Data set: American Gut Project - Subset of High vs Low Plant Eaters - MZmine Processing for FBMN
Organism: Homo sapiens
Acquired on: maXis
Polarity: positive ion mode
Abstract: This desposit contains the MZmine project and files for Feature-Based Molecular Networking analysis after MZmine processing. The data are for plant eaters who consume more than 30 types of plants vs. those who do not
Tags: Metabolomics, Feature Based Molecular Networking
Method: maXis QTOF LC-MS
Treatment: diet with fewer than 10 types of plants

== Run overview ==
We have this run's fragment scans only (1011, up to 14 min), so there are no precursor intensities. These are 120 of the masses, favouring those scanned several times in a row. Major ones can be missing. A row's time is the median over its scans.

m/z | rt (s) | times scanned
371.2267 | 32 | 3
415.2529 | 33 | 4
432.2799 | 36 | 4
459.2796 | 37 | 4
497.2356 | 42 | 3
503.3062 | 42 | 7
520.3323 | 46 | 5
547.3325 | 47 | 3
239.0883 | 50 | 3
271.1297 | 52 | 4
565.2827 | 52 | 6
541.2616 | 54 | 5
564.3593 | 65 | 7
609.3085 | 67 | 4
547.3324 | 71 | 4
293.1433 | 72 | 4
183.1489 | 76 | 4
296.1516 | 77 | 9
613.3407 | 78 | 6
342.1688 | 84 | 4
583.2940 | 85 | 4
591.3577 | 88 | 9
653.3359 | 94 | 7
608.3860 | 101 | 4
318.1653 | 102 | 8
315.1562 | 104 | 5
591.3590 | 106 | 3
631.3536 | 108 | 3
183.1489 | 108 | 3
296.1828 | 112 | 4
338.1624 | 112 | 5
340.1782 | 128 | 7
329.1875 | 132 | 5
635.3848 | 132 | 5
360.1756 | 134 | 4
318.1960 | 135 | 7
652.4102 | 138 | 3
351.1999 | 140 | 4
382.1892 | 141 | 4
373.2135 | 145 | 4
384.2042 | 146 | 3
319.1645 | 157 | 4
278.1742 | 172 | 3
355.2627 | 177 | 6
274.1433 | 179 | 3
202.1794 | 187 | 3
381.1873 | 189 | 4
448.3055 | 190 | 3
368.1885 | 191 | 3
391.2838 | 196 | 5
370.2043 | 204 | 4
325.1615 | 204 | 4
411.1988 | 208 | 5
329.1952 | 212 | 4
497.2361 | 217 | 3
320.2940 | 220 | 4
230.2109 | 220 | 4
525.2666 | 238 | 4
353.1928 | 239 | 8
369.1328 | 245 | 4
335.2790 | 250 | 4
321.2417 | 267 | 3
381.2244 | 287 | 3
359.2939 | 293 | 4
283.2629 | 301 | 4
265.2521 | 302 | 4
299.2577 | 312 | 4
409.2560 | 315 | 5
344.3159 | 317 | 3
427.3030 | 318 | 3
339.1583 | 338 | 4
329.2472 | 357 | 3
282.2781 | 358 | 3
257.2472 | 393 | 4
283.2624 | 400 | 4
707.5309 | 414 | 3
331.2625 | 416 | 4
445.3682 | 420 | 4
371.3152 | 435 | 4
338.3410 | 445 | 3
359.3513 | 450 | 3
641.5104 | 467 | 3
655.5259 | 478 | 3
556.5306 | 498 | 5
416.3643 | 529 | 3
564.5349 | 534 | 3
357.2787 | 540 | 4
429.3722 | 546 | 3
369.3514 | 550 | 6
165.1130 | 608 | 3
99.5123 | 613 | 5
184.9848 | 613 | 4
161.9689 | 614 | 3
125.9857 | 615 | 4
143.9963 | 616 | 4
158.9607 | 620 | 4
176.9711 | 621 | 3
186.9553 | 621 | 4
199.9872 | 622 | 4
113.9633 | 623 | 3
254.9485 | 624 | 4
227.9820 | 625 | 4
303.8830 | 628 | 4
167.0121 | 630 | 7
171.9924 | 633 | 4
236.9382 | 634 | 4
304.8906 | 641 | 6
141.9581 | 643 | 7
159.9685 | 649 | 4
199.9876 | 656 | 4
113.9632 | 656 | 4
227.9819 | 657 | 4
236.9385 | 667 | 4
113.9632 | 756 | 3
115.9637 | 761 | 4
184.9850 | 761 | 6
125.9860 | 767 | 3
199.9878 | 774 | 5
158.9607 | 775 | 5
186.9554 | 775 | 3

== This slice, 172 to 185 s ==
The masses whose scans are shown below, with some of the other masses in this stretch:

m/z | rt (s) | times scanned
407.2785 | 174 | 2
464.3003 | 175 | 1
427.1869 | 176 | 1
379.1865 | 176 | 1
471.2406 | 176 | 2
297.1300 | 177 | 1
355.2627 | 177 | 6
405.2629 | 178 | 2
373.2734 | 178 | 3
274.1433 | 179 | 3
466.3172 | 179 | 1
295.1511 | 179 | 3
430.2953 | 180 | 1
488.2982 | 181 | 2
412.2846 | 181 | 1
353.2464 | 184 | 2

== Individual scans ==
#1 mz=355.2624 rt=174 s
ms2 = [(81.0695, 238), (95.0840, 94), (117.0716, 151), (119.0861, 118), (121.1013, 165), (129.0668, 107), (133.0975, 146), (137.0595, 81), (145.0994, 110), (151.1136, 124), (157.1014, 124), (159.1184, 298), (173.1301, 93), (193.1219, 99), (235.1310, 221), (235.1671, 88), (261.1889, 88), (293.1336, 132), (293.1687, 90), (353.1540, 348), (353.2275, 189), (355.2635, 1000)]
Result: The ion is C24H35O2+. May be an in-source fragment.

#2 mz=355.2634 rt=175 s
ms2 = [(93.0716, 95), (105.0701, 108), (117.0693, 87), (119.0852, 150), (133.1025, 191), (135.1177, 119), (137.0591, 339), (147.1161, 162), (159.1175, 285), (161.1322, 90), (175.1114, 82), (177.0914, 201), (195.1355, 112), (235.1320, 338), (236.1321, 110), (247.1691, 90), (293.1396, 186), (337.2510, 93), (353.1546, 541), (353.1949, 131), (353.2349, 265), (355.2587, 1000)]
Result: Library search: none. No formula scored well. Losses from the precursor: H2O to 337.2510. Small ions: 161.1322 C12H17+, 147.1161 C11H15+, 119.0852 C9H11+, 117.0693 C9H9+, 105.0701 C8H9+.

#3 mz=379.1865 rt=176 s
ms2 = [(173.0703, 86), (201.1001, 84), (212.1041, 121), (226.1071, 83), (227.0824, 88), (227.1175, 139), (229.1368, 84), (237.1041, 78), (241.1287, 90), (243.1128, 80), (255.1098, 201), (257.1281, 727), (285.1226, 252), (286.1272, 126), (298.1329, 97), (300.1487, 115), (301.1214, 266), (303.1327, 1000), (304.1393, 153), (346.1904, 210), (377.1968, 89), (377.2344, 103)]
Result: Ion formula probably C22H28NaO4+. Another ion of the same compound would help confirm this.

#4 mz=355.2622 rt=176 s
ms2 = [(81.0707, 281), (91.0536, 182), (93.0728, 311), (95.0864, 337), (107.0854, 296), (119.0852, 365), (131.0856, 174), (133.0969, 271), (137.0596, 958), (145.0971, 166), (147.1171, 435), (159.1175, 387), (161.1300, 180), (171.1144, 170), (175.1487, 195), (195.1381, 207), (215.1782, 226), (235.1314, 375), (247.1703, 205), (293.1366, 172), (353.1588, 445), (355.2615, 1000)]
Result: The ion is C24H35O2+. May be an in-source fragment.

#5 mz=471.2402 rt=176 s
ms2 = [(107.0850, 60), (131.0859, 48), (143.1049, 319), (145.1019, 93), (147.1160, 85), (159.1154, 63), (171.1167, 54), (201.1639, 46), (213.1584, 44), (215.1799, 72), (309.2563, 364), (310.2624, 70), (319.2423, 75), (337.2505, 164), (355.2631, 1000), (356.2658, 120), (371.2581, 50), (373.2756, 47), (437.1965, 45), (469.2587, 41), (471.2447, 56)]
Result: Ion C24H39O7S+, likely [M+H]+ of C24H38O7S; structure open.

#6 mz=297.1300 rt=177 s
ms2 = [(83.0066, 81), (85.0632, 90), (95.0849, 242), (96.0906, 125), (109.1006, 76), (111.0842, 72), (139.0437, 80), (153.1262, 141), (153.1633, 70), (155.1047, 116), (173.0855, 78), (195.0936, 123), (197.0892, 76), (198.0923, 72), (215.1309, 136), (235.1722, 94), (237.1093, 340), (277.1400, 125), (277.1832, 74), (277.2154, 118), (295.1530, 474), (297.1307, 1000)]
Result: Ion formula probably C13H22NaO6+.

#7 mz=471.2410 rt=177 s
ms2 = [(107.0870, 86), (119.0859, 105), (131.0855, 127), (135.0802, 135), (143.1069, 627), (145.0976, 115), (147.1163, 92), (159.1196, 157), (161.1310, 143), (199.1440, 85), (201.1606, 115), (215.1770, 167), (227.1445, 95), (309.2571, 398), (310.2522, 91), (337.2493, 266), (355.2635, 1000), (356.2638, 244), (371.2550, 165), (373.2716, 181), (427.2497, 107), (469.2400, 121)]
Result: Ion formula probably C24H39O7S+. (p = 0.57). Class: Steroids and steroid derivatives.
Peak formulas, by exact mass:
m/z 427.2497 C23H39O5S+ loss of CO2
m/z 373.2716 C24H37O3+ loss of H2O4S
m/z 371.2550 C24H35O3+
m/z 355.2635 C21H39O2S+ loss of C3O5
m/z 309.2571 C23H33+
m/z 161.1310 C12H17+
m/z 159.1196 C9H19S+
m/z 147.1163 C11H15+
m/z 143.1069 C8H15O2+
m/z 135.0802 C9H11O+
m/z 131.0855 C10H11+
m/z 119.0859 C9H11+

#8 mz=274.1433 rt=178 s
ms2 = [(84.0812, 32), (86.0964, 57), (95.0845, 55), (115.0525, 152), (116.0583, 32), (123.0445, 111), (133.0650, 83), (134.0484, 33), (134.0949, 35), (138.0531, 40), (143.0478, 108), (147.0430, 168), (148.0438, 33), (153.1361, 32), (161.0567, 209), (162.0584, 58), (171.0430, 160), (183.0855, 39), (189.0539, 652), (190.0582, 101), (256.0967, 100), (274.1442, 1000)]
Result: The ion is C16H20NO3+. This scan alone may not settle the call. (p = 0.97).
Peak formulas, by exact mass:
m/z 274.1442 precursor
m/z 189.0539 C11H9O3+ loss of C5H11N
m/z 171.0430 C11H7O2+ loss of C5H13NO
m/z 147.0430 C9H7O2+ loss of C7H13NO
m/z 143.0478 C10H7O+ loss of C6H13NO2
m/z 133.0650 C9H9O+ loss of C7H11NO2
m/z 123.0445 C7H7O2+ loss of C9H13NO
m/z 95.0845 C7H11+ loss of C9H9NO3
m/z 86.0964 C5H12N+ loss of C11H8O3
m/z 84.0812 C5H10N+ loss of C11H10O3

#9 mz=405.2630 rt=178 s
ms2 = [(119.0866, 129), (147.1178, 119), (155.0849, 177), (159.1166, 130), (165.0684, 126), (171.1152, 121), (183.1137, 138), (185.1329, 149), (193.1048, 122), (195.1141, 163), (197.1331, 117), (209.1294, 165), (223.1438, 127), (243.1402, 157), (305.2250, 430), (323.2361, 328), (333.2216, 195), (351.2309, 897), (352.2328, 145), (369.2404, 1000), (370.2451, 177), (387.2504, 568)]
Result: Ion C24H37O5+, likely [M+H]+ of C24H36O5; structure open. (p = 0.81). Class: Steroids and steroid derivatives.
Peak formulas, by exact mass:
m/z 387.2504 C24H35O4+ loss of H2O
m/z 369.2404 C24H33O3+ loss of 2 H2O
m/z 351.2309 C24H31O2+ loss of 3 H2O
m/z 323.2361 C23H31O+
m/z 305.2250 C23H29+
m/z 171.1152 C13H15+
m/z 165.0684 C13H9+
m/z 159.1166 C12H15+
m/z 155.0849 C12H11+
Candidates for C24H36O5 [M+H]+, with the chance of each:
12alpha-hydroxy-3,7-diketocholanic acid, CC(CCC(=O)O)C1CCC2C3C(=O)CC4CC(=O)CCC4(C)C3CC(O)C12C 0.15
3alpha,12alpha-Dihydroxy-6-oxo-5beta-chol-7-en-24-oic Acid, CC(CCC(=O)O)C1CCC2C3=CC(=O)C4CC(O)CCC4(C)C3CC(O)C21C 0.09
6,7-diketolithocholic acid, CC(CCC(=O)O)C1CCC2C3C(=O)C(=O)C4CC(O)CCC4(C)C3CCC12C 0.04
3alpha-Hydroxy-1,7-dioxo-5beta-cholan-24-oic Acid, CC(CCC(=O)O)C1CCC2C3C(=O)CC4CC(O)CC(=O)C4(C)C3CCC12C 0.04
2beta,3beta-Dihydroxy-6-oxo-5alpha-chol-7-en-24-oic acid, CC(CCC(=O)O)C1CCC2C3=CC(=O)C4CC(O)C(O)CC4(C)C3CCC21C 0.03
none of these 0.65

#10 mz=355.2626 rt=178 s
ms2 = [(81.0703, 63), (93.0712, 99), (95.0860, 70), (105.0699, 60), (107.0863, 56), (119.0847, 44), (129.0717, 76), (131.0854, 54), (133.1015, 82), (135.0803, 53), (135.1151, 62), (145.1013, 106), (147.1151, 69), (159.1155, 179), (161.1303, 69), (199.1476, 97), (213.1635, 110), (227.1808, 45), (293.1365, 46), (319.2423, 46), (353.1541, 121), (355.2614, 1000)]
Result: The ion is C24H35O2+. This scan alone may not settle the call. (p = 0.98).
Peak formulas, by exact mass:
m/z 355.2614 precursor
m/z 213.1635 C16H21+ loss of C8H14O2
m/z 199.1476 C15H19+ loss of C9H16O2
m/z 159.1155 C12H15+ loss of C12H20O2
m/z 145.1013 C11H13+
m/z 135.0803 C9H11O+
m/z 133.1015 C10H13+
m/z 131.0854 C10H11+
m/z 119.0847 C9H11+
m/z 105.0699 C8H9+
m/z 95.0860 C7H11+
m/z 81.0703 C6H9+

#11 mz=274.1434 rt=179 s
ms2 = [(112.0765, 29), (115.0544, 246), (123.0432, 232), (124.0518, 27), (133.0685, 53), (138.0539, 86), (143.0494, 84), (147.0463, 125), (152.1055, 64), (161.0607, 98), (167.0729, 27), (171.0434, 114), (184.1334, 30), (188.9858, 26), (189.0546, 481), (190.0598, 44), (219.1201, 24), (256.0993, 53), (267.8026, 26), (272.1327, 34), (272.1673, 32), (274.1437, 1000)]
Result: Tentatively O=C(C=CC=Cc1ccc(O)c(O)c1)N1CCCCC1 (C16H19NO3, [M+H]+). (p = 0.61).
Peak formulas, by exact mass:
m/z 274.1437 precursor
m/z 189.0546 C11H9O3+ loss of C5H11N
m/z 171.0434 C11H7O2+ loss of C5H13NO
m/z 152.1055 C9H14NO+ loss of C7H6O2
m/z 143.0494 C10H7O+ loss of C6H13NO2
m/z 138.0539 C7H8NO2+ loss of C9H12O
m/z 123.0432 C7H7O2+ loss of C9H13NO
m/z 115.0544 C9H7+ loss of C7H13NO3
Candidates for C16H19NO3 [M+H]+, with the chance of each:
O=C(C=CC=Cc1ccc(O)c(O)c1)N1CCCCC1 0.61
O=C(C=CC=Cc1cccc(O)c1O)N1CCCCC1 (in silico) 0.03
none of these 0.36

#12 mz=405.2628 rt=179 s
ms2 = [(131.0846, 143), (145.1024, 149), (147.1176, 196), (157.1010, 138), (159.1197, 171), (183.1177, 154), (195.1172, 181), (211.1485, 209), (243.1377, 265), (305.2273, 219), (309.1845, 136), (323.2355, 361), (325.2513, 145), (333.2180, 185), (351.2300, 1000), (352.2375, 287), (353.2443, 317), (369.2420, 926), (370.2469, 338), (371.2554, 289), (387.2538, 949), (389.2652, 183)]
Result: The ion is C24H37O5+. This scan alone may not settle the call.

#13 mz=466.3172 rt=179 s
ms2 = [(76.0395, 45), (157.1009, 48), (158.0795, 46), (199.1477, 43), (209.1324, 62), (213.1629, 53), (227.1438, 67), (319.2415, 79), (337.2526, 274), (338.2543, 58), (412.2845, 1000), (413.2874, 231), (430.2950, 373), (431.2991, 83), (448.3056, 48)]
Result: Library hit: glycocholic acid; C26H43NO6; [M+H]+; CC(CCC(=O)NCC(=O)O)C1CCC2C3C(O)CC4CC(O)CCC4(C)C3CC(O)C12C.
Peak formulas, by exact mass:
m/z 448.3056 C26H42NO5+ loss of H2O
m/z 430.2950 C26H40NO4+ loss of 2 H2O
m/z 412.2845 C26H38NO3+ loss of 3 H2O
m/z 337.2526 C24H33O+
m/z 319.2415 C24H31+
m/z 213.1629 C16H21+
m/z 209.1324 C16H17+
m/z 199.1477 C15H19+
m/z 157.1009 C12H13+

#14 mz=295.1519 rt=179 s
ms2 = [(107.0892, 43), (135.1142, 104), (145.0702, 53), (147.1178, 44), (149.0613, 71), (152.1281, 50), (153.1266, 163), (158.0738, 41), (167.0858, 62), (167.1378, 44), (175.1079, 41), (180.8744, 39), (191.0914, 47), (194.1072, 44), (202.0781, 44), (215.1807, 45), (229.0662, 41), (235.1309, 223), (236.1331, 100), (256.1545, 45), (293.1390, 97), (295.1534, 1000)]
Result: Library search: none. No formula scored well. Losses from the precursor: C2H4O2 to 235.1309. Small ions: 153.1266 C10H17O+.

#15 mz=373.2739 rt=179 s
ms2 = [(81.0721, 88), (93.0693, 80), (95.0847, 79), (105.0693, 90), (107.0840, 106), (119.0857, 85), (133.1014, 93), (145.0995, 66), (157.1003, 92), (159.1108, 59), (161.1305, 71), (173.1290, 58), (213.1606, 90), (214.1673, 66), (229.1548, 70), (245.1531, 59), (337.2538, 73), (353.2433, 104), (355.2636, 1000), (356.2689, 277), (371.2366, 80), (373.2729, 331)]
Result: The ion is C24H37O3+.

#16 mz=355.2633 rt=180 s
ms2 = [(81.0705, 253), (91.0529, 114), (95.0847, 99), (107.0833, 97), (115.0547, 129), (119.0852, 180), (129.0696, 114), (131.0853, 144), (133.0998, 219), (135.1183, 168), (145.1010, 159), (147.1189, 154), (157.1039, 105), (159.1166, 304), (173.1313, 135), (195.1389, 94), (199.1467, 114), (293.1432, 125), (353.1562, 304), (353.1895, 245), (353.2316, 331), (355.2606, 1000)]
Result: Ion formula probably C24H35O2+. May be an in-source fragment.

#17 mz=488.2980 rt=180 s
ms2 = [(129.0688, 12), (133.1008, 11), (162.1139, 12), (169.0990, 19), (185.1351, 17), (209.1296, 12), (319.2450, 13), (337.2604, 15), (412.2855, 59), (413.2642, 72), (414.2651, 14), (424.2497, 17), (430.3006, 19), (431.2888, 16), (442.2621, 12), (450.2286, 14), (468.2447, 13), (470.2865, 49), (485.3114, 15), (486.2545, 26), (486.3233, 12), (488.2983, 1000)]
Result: Appears at about the same time as scan 13, and the two masses fit one molecule, C26H43NO6, as [M+H]+ there and [M+Na]+ here. [M+Na]+ of C26H43NO6; a weak lead is glycocholic acid, CC(CCC(=O)NCC(=O)O)C1CCC2C3C(O)CC4CC(O)CCC4(C)C3CC(O)C12C or something close to it.

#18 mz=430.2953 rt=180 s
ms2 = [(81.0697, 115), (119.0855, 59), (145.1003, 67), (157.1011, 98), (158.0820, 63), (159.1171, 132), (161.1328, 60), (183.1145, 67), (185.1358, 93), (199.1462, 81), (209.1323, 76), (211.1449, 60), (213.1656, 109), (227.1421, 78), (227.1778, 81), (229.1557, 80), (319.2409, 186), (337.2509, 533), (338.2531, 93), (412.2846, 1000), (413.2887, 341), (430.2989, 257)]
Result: Elutes with scan 13, and the two masses fit one molecule, C26H43NO6, as [M+H]+ there and [M+H-2H2O]+ here. Likely glycocholic acid, CC(CCC(=O)NCC(=O)O)C1CCC2C3C(O)CC4CC(O)CCC4(C)C3CC(O)C12C (C26H43NO6, [M+H-2H2O]+). (p = 0.74). Class: Steroids and steroid derivatives.
Peak formulas, by exact mass:
m/z 412.2846 C26H38NO3+ loss of H2O
m/z 337.2509 C24H33O+ loss of C2H7NO3
m/z 319.2409 C24H31+
m/z 227.1778 C17H23+
m/z 227.1421 C16H19O+
m/z 209.1323 C16H17+
m/z 161.1328 C12H17+
m/z 159.1171 C12H15+
m/z 157.1011 C12H13+
m/z 145.1003 C11H13+
m/z 119.0855 C9H11+
m/z 81.0697 C6H9+
Candidates for C26H43NO6 [M+H-2H2O]+, with the chance of each:
glycocholic acid, CC(CCC(=O)NCC(=O)O)C1CCC2C3C(O)CC4CC(O)CCC4(C)C3CC(O)C12C 0.74
CC(CCC(=O)NCC(=O)O)C1CCC2C3(O)CCC4CC(O)CCC4(C)C3CC(O)C12C 0.03
none of these 0.23

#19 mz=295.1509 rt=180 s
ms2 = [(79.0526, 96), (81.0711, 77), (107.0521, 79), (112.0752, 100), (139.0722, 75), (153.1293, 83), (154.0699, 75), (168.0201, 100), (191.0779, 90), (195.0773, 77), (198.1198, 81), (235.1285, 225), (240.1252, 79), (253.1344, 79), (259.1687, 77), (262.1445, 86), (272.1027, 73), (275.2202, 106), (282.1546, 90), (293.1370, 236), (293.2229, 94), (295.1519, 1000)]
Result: Ion formula probably C14H24NaO5+. This scan alone may not settle the call.

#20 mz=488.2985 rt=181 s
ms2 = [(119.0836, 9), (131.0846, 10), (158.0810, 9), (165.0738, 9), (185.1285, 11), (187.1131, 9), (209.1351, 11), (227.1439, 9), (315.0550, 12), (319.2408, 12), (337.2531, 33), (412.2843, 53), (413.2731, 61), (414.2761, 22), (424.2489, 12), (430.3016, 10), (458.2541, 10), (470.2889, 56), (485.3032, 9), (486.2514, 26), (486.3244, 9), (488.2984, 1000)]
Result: Comes out with scan 13, and together they fit one molecule, C26H43NO6, as [M+H]+ there and [M+Na]+ here. [M+Na]+ of C26H43NO6; a weak lead is glycocholic acid, CC(CCC(=O)NCC(=O)O)C1CCC2C3C(O)CC4CC(O)CCC4(C)C3CC(O)C12C or something close to it.

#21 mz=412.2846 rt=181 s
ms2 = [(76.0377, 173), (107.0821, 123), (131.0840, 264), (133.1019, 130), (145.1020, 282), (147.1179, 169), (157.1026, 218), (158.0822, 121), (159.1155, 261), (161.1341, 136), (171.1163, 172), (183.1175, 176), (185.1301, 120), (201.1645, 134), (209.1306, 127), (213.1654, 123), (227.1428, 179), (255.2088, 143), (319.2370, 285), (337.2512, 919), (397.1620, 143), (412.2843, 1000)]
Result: The ion is C26H38NO3+. May be an in-source fragment.

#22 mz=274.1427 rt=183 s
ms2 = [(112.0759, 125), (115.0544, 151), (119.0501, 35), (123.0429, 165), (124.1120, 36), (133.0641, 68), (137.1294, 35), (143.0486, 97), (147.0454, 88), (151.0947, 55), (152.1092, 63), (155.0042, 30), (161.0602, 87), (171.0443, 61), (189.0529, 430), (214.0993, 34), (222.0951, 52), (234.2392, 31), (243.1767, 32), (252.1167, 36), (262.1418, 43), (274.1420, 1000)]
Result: Ion formula probably C16H20NO3+. This scan alone may not settle the call.

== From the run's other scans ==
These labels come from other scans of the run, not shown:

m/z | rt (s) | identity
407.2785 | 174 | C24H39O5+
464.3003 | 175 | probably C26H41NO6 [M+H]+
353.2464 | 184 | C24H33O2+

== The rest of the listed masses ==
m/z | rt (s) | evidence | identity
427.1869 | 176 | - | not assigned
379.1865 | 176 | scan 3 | tentatively C22H28NaO4+
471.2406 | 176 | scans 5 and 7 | probably C24H38O7S [M+H]+
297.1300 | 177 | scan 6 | tentatively C13H22NaO6+
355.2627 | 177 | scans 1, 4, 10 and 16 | probably C24H35O2+
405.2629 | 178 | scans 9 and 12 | probably C24H36O5 [M+H]+
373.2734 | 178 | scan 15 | probably C24H37O3+
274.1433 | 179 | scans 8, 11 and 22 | tentatively O=C(C=CC=Cc1ccc(O)c(O)c1)N1CCCCC1, C16H19NO3 [M+H]+
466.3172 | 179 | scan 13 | putatively glycocholic acid, C26H43NO6 [M+H]+
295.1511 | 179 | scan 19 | tentatively C14H24NaO5+
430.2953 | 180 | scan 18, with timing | probably [M+H-2H2O]+ of the molecule that gives 466.3172 (putatively glycocholic acid)
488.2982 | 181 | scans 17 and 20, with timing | probably [M+Na]+ of the molecule that gives 466.3172 (putatively glycocholic acid)
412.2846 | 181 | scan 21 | probably C26H38NO3+

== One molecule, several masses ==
- At 179 s, 3 masses probably come from one molecule, putatively glycocholic acid (C26H43NO6): 466.3172 [M+H]+, 488.2982 [M+Na]+ and 430.2953 [M+H-2H2O]+.